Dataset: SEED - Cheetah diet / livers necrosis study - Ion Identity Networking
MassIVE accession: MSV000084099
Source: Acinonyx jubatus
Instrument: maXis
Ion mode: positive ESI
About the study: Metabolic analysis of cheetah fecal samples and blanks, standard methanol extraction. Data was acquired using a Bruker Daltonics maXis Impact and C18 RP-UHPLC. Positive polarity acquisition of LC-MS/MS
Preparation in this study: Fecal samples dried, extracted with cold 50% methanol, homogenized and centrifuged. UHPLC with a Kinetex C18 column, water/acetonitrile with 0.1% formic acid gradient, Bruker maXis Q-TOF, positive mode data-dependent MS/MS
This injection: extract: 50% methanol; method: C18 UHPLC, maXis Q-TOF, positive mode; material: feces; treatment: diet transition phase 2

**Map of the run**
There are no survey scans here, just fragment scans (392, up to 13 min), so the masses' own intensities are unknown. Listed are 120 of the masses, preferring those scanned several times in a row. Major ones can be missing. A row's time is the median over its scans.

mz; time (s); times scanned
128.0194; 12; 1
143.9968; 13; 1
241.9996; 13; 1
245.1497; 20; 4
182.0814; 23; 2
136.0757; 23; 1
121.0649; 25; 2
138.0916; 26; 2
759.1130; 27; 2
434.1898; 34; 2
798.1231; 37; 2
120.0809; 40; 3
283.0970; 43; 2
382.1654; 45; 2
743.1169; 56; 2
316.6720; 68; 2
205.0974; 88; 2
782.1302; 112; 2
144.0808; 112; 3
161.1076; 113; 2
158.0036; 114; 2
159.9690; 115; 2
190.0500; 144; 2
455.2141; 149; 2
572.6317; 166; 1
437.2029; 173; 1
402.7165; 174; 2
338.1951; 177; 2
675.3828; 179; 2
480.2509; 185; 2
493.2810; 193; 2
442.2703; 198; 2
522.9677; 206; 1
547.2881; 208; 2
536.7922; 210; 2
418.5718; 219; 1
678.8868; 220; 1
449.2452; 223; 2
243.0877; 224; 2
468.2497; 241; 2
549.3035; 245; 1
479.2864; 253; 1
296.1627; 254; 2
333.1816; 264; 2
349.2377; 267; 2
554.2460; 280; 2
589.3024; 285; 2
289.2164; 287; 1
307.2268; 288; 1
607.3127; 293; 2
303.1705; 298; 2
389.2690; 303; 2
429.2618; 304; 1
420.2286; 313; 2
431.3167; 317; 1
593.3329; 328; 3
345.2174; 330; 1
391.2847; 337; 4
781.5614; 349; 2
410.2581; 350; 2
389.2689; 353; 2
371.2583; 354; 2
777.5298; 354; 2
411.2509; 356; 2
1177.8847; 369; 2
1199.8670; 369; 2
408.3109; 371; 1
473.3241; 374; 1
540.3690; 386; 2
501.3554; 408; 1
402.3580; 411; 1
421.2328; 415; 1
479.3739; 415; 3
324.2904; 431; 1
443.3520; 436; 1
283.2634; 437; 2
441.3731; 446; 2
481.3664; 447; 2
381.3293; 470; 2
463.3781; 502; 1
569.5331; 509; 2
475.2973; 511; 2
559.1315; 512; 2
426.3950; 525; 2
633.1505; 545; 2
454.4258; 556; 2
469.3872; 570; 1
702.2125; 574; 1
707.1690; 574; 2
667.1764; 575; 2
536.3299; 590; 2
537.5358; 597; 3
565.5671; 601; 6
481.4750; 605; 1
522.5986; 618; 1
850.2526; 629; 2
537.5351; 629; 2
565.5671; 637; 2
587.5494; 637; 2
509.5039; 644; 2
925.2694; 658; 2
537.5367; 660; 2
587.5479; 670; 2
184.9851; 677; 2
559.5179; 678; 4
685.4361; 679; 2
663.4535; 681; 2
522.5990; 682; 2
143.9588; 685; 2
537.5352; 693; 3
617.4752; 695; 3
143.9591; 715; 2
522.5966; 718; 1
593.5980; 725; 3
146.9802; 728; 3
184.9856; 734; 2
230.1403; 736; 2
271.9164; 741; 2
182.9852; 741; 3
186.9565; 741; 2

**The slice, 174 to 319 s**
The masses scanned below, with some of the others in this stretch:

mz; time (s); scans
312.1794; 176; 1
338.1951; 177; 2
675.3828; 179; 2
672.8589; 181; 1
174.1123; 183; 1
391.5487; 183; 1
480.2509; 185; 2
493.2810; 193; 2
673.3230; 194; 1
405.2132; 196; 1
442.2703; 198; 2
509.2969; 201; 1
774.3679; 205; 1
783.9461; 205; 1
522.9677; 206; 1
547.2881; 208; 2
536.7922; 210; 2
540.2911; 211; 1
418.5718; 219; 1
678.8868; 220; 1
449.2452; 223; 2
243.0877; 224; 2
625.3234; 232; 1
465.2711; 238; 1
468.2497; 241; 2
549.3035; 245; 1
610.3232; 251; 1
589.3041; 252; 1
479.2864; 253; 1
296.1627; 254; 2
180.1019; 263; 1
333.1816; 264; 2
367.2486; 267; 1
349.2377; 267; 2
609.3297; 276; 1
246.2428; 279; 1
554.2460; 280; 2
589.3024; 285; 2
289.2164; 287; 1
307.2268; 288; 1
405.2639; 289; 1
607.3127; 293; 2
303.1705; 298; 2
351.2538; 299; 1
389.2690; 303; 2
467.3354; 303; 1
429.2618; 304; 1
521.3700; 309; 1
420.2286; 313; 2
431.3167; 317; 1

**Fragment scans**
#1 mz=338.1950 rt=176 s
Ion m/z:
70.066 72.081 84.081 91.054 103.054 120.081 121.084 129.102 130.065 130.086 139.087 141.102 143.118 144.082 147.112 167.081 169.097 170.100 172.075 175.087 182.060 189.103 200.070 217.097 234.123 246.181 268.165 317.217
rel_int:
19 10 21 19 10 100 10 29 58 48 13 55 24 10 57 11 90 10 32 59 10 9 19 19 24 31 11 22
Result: By mass alone: 147.112 C6H15N2O2+, 143.118 C7H15N2O+, 141.102 C7H13N2O+, 139.087 C7H11N2O+, 130.086 C6H12NO2+, 130.065 C9H8N+, 129.102 C6H13N2O+, 120.081 C8H10N+, 103.054 C8H7+, 91.054 C7H7+, 84.081 C5H10N+.

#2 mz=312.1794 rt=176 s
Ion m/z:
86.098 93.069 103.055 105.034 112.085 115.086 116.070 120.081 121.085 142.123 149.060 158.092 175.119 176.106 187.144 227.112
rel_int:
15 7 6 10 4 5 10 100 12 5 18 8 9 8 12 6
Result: By mass alone: 120.081 C8H10N+, 116.070 C5H10NO2+.

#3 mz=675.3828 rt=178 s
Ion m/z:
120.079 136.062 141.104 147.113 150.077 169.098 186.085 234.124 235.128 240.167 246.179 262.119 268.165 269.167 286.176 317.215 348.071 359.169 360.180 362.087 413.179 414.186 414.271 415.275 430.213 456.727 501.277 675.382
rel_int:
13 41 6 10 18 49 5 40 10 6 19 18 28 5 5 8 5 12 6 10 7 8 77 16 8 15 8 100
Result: Likely formula C32H50N8O8 ([M+H]+, ion C32H51N8O8+). (p = 0.91). Class: Carboxylic acids and derivatives. A better scan would help confirm this.
Ranked candidates for C32H50N8O8 [M+H]+:
CC(NC(=O)C1CCCN1C(=O)C(Cc1ccccc1)NC(=O)C(N)CC(N)=O)C(=O)NC(C(=O)NC(CCCCN)C(=O)O)C(C)C (in silico) 0.20
none of these 0.80
Peak formulas, by exact mass:
m/z 136.062 C5H6N5+
m/z 147.113 C6H15N2O2+
m/z 150.077 C6H8N5+
m/z 169.098 C8H13N2O2+
m/z 234.124 C12H16N3O2+
m/z 240.167 C7H22N5O4+
m/z 262.119 C13H16N3O3+
m/z 268.165 C11H20N6O2+•
m/z 286.176 C13H24N3O4+
m/z 317.215 C23H27N+•
m/z 348.071 C16H14NO8+
m/z 359.169 C17H27O8+
m/z 362.087 C17H16NO8+
m/z 414.271 C19H36N5O5+
m/z 501.277 C20H37N8O7+
m/z 675.382 precursor

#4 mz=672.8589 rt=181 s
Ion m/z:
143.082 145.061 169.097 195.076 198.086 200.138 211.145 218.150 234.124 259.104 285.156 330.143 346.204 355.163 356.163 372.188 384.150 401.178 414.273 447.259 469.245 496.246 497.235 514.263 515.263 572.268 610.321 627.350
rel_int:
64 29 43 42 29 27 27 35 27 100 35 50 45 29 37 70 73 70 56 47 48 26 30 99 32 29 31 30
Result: By mass alone: 169.097 C8H13N2O2+, 145.061 C5H9N2O3+, 143.082 C6H11N2O2+.

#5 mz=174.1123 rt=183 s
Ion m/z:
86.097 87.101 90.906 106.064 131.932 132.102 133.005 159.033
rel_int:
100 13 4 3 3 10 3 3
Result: [M+H]+ of C8H15NO3; a weak lead is N-acetyl-l-leucine, CC(=O)NC(CC(C)C)C(=O)O or something close to it. (p = 0.59). Class: Carboxylic acids and derivatives.
Peak formulas, by exact mass:
m/z 86.097 C5H12N+ (loss of C3H4O3)
m/z 132.102 C6H14NO2+ (loss of C2H2O)

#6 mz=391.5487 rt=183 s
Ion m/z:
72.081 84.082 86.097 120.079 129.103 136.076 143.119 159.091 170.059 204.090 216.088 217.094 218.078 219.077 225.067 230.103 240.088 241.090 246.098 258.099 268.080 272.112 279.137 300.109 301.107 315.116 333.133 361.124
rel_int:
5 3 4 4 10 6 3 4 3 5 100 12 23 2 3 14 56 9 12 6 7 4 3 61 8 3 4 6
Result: By mass alone: 136.076 C8H10NO+, 129.103 C6H13N2O+.

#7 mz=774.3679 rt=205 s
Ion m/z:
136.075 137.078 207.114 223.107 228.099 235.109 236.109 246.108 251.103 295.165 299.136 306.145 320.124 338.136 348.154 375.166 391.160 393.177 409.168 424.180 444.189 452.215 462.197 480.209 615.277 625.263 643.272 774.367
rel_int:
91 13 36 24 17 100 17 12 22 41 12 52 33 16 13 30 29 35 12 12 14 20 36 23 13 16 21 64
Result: Likely formula C36H51N7O12 ([M+H]+, ion C36H52N7O12+). (p = 0.95). Class: Polypeptides.
Ranked candidates for C36H51N7O12 [M+H]+:
CC(C)CC(NC(=O)C(Cc1ccc(O)cc1)NC(=O)C(CO)NC(=O)C(CO)NC(=O)C(C)NC(=O)C(C)NC(=O)C(N)Cc1ccc(O)cc1)C(=O)O (in silico) 0.15
none of these 0.85
Peak formulas, by exact mass:
m/z 136.075 C8H10NO+
m/z 223.107 C11H15N2O3+
m/z 246.108 C9H16N3O5+
m/z 251.103 C12H15N2O4+
m/z 295.165 C15H23N2O4+
m/z 299.136 C14H21NO6+•
m/z 306.145 C15H20N3O4+
m/z 320.124 C15H18N3O5+
m/z 409.168 C13H25N6O9+
m/z 615.277 C29H39N6O9+
m/z 643.272 C30H39N6O10+
m/z 774.367 precursor

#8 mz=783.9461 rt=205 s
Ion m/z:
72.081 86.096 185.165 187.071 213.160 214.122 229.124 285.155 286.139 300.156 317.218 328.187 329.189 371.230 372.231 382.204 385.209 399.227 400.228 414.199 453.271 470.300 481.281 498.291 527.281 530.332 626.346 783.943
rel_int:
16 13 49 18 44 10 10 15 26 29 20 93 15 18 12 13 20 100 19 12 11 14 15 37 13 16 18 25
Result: By mass alone: 72.081 C4H10N+.

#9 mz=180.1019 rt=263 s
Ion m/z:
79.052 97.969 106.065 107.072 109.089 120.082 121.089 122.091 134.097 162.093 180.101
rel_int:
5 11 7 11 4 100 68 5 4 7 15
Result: Likely formula C10H13NO2 ([M+H]+, ion C10H14NO2+). (p = 0.81). Class: Pyridines and derivatives.
Peak formulas, by exact mass:
m/z 106.065 C7H8N+ (loss of C3H6O2)
m/z 107.072 C7H9N+•
m/z 120.082 C8H10N+ (loss of C2H4O2)
m/z 121.089 C8H11N+•
m/z 134.097 C9H12N+ (loss of CH2O2)
m/z 180.101 precursor

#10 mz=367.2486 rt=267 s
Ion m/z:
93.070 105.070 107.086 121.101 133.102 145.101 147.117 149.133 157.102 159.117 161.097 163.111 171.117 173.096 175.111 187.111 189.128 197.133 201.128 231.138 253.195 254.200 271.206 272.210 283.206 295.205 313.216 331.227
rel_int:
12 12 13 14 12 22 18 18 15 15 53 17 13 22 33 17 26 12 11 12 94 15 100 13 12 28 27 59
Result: [M+H]+ of C21H34O5; best candidate, uncertain: Cortolone, CC12CCC(O)CC1CCC1C2C(=O)CC2(C)C1CCC2(O)C(O)CO. (p = 0.55). Class: Steroids and steroid derivatives.
Ranked candidates for C21H34O5 [M+H]+:
Cortolone, CC12CCC(O)CC1CCC1C2C(=O)CC2(C)C1CCC2(O)C(O)CO 0.55
none of these 0.45
Peak formulas, by exact mass:
m/z 93.070 C7H9+
m/z 105.070 C8H9+
m/z 107.086 C8H11+
m/z 121.101 C9H13+
m/z 133.102 C10H13+
m/z 145.101 C11H13+
m/z 147.117 C11H15+
m/z 149.133 C11H17+
m/z 157.102 C12H13+
m/z 159.117 C12H15+
m/z 161.097 C11H13O+
m/z 163.111 C11H15O+
m/z 171.117 C13H15+
m/z 173.096 C12H13O+
m/z 175.111 C12H15O+
m/z 189.128 C13H17O+
m/z 197.133 C15H17+
m/z 201.128 C14H17O+
m/z 253.195 C19H25+
m/z 271.206 C19H27O+
m/z 283.206 C20H27O+
m/z 295.205 C21H27O+
m/z 313.216 C21H29O2+ (loss of 3 H2O)
m/z 331.227 C21H31O3+ (loss of 2 H2O)

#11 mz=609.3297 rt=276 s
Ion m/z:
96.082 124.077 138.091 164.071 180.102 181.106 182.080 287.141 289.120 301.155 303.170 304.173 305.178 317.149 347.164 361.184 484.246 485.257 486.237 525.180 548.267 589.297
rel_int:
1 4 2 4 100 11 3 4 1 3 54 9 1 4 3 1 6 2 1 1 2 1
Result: Likely formula C33H44N4O7 ([M+H]+, ion C33H45N4O7+). (p = 0.87). Class: Tetrapyrroles and derivatives.
Peak formulas, by exact mass:
m/z 180.102 C10H14NO2+
m/z 303.170 C17H23N2O3+
m/z 317.149 C17H21N2O4+

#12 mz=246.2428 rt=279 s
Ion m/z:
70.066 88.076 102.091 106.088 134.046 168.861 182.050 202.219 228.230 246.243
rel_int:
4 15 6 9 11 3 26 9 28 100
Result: The ion is C14H32NO2+. A better scan would help confirm this.

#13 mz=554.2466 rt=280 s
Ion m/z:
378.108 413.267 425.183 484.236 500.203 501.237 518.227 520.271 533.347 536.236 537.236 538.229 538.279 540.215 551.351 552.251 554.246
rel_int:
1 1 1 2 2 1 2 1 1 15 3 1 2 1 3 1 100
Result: Losses from the precursor: H2O to 536.236. Tentative formulas, best first: C27H37N3NaO8+ 0.17.

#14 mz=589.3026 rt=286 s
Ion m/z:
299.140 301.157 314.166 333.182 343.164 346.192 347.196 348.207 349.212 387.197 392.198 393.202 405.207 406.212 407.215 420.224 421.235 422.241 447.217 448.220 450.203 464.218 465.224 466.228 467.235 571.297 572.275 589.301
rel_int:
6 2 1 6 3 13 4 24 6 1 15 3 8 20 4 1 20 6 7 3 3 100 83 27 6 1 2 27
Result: Likely formula C33H40N4O6 ([M+H]+, ion C33H41N4O6+). (p = 0.87). Class: Tetrapyrroles and derivatives.
Ranked candidates for C33H40N4O6 [M+H]+:
CC=C1C(=CC2=NC(=Cc3[nH]c(CC4NC(=O)C(CC)=C4C)c(C)c3CCC(=O)O)C(CCC(=O)O)=C2C)NC(=O)C1C (in silico) 0.13
none of these 0.87
Peak formulas, by exact mass:
m/z 299.140 C17H19N2O3+
m/z 346.192 C22H24N3O+
m/z 348.207 C22H26N3O+
m/z 392.198 C23H26N3O3+
m/z 405.207 C26H29O4+
m/z 406.212 C24H28N3O3+
m/z 421.235 C25H31N3O3+•
m/z 447.217 C28H31O5+
m/z 464.218 C26H30N3O5+
m/z 465.224 C26H31N3O5+•
m/z 589.301 precursor

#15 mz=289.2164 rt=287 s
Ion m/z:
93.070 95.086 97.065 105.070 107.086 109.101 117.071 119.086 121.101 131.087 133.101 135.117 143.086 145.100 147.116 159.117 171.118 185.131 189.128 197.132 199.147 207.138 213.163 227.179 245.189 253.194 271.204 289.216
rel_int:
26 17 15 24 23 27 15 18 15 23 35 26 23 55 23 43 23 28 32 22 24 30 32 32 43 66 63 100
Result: Likely formula C19H28O2 ([M+H]+, ion C19H29O2+). (p = 0.81). Class: Steroids and steroid derivatives.
Peak formulas, by exact mass:
m/z 93.070 C7H9+
m/z 95.086 C7H11+
m/z 97.065 C6H9O+
m/z 105.070 C8H9+
m/z 107.086 C8H11+
m/z 109.101 C8H13+
m/z 117.071 C9H9+
m/z 119.086 C9H11+
m/z 121.101 C9H13+
m/z 131.087 C10H11+
m/z 133.101 C10H13+
m/z 135.117 C10H15+
m/z 143.086 C11H11+
m/z 145.100 C11H13+
m/z 147.116 C11H15+
m/z 159.117 C12H15+
m/z 189.128 C13H17O+
m/z 199.147 C15H19+ (loss of C4H10O2)
m/z 207.138 C13H19O2+ (loss of C6H10)
m/z 213.163 C16H21+ (loss of C3H8O2)
m/z 227.179 C17H23+ (loss of C2H6O2)
m/z 245.189 C17H25O+ (loss of C2H4O)
m/z 289.216 precursor

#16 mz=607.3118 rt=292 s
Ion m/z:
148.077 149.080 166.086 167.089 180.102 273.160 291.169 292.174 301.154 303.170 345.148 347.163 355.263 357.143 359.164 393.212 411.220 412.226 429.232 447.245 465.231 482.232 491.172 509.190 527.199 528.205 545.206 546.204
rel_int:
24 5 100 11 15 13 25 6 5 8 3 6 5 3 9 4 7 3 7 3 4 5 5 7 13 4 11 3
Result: Best ion formula, uncertain: C33H43N4O7+. (p = 0.88). Class: Tetrapyrroles and derivatives.
Peak formulas, by exact mass:
m/z 148.077 C9H10NO+
m/z 166.086 C9H12NO2+
m/z 180.102 C10H14NO2+
m/z 273.160 C16H21N2O2+
m/z 303.170 C17H23N2O3+
m/z 355.263 C24H35O2+
m/z 359.164 C24H23O3+
m/z 429.232 C31H29N2+
m/z 482.232 C31H32NO4+

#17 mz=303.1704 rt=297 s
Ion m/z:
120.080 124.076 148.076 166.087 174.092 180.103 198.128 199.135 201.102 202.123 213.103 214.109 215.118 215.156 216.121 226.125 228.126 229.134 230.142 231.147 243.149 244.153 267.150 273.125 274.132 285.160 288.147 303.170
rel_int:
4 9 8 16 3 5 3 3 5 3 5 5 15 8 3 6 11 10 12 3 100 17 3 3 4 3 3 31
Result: [M+H]+ of C17H22N2O3; a weak lead is CCC1=C(C)C(=O)NC1=Cc1[nH]c(C)c(CCC(=O)O)c1C or something close to it. (p = 0.52). Class: Tetrapyrroles and derivatives.
Ranked candidates for C17H22N2O3 [M+H]+:
CCC1=C(C)C(=O)NC1=Cc1[nH]c(C)c(CCC(=O)O)c1C 0.20
CCC1=C(CC)C(=Cc2[nH]cc(CCC(=O)O)c2C)NC1=O 0.04
CCC1=C(C)C(=O)NC1=Cc1cc(C)c(CCCC(=O)O)[nH]1 0.03
none of these 0.73
Peak formulas, by exact mass:
m/z 120.080 C8H10N+
m/z 124.076 C7H10NO+
m/z 148.076 C9H10NO+
m/z 180.103 C10H14NO2+
m/z 201.102 C12H13N2O+
m/z 213.103 C13H13N2O+ (loss of C4H10O2)
m/z 215.118 C13H15N2O+ (loss of C4H8O2)
m/z 228.126 C14H16N2O+•
m/z 229.134 C14H17N2O+ (loss of C3H6O2)
m/z 230.142 C14H18N2O+•
m/z 243.149 C15H19N2O+ (loss of C2H4O2)
m/z 303.170 precursor

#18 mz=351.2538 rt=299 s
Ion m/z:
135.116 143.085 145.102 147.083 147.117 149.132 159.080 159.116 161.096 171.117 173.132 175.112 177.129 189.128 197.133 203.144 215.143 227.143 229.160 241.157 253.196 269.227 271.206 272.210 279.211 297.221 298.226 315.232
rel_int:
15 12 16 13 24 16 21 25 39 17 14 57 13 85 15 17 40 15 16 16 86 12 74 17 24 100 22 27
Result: [M+H]+ of C21H34O4; best candidate, uncertain: Pregnanetriolone, CC(O)C1(O)CCC2C3CCC4CC(O)CCC4(C)C3C(=O)CC21C. (p = 0.52). Class: Steroids and steroid derivatives.
Ranked candidates for C21H34O4 [M+H]+:
Pregnanetriolone, CC(O)C1(O)CCC2C3CCC4CC(O)CCC4(C)C3C(=O)CC21C 0.52
CC(O)C1C(O)CC2C3CCC4CC(O)CCC4(C)C3C(=O)CC21C 0.11
CC(O)C1CCC2C3CCC4CC(O)CC(O)C4(C)C3C(=O)CC12C 0.04
none of these 0.33
Peak formulas, by exact mass:
m/z 135.116 C10H15+
m/z 143.085 C11H11+
m/z 145.102 C11H13+
m/z 147.117 C11H15+
m/z 159.080 C11H11O+
m/z 159.116 C12H15+
m/z 161.096 C11H13O+
m/z 171.117 C13H15+
m/z 173.132 C13H17+
m/z 175.112 C12H15O+
m/z 189.128 C13H17O+
m/z 203.144 C14H19O+
m/z 253.196 C19H25+
m/z 269.227 C20H29+
m/z 271.206 C19H27O+
m/z 279.211 C21H27+
m/z 297.221 C21H29O+ (loss of 3 H2O)
m/z 315.232 C21H31O2+ (loss of 2 H2O)

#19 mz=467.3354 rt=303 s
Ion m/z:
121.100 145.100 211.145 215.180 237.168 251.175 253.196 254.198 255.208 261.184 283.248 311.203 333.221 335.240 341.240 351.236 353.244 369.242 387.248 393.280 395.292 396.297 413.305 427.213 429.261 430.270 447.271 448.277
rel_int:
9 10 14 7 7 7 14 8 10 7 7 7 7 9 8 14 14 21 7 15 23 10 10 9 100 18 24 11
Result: The ion is C27H47O6+. A better scan would help confirm this. Some main peaks are unassigned, so the spectrum may be mixed.

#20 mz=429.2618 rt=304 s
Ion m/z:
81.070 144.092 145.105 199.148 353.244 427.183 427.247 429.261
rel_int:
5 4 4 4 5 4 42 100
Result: The ion is C24H38NaO5+.

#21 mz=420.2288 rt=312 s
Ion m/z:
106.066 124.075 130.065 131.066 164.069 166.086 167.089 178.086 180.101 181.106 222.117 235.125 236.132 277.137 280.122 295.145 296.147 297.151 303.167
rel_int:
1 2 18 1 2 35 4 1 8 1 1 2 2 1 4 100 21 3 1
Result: Best ion formula, uncertain: C25H30N3O3+. (p = 0.61).
Peak formulas, by exact mass:
m/z 130.065 C9H8N+
m/z 166.086 C9H12NO2+
m/z 295.145 C18H19N2O2+

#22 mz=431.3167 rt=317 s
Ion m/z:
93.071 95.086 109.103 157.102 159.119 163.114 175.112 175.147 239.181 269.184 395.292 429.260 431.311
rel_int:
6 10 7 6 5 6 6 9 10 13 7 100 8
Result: The ion is C27H43O4+. A better scan would help confirm this. Some main peaks are unassigned, so the spectrum may be mixed.

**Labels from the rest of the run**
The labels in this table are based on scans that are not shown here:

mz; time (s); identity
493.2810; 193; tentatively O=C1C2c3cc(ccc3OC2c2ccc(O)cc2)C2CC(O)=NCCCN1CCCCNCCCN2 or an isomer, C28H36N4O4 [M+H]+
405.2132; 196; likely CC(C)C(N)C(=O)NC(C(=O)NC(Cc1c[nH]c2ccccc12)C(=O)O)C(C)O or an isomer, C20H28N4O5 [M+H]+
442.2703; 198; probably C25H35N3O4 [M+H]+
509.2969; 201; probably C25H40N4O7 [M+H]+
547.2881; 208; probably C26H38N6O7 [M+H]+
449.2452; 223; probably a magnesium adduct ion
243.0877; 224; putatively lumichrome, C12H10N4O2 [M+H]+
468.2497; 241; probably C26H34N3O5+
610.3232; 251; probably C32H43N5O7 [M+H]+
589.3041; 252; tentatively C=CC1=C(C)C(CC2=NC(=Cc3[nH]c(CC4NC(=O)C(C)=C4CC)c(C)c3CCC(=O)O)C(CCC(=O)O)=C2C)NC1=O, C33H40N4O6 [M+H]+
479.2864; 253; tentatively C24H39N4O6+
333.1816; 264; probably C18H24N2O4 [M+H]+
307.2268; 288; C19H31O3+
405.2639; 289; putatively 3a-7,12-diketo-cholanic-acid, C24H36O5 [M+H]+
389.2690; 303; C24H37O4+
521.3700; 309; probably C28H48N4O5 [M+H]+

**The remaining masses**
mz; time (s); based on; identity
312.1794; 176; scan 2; unknown
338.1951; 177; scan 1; unknown
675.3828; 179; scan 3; probably C32H50N8O8 [M+H]+
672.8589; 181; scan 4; unknown
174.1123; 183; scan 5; tentatively N-acetyl-l-leucine or an isomer, C8H15NO3 [M+H]+
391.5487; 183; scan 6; unknown
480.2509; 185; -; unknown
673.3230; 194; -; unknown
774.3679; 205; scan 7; probably C36H51N7O12 [M+H]+
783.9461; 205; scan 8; unknown
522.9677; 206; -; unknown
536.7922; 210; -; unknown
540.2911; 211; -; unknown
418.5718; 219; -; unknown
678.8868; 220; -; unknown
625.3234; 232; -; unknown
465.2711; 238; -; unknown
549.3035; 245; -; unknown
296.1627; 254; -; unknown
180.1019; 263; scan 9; probably C10H13NO2 [M+H]+
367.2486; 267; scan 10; tentatively Cortolone, C21H34O5 [M+H]+
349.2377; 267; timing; probably [M+H-H2O]+ of the molecule that gives 367.2486 (tentatively Cortolone)
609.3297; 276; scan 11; probably C33H44N4O7 [M+H]+
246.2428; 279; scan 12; probably C14H32NO2+
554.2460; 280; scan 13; unknown
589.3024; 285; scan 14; probably C33H40N4O6 [M+H]+
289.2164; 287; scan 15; probably C19H28O2 [M+H]+
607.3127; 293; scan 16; tentatively C33H43N4O7+
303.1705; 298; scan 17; tentatively CCC1=C(C)C(=O)NC1=Cc1[nH]c(C)c(CCC(=O)O)c1C or an isomer, C17H22N2O3 [M+H]+
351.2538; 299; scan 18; tentatively Pregnanetriolone, C21H34O4 [M+H]+
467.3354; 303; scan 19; probably C27H47O6+ (the spectrum may be mixed)
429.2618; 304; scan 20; probably C24H38NaO5+
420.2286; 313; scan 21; tentatively C25H30N3O3+
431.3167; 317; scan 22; probably C27H43O4+ (the spectrum may be mixed)

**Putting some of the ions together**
- At 267 s, 2 masses probably come from one molecule, tentatively Cortolone (C21H34O5): 367.2486 [M+H]+ and 349.2377 [M+H-H2O]+.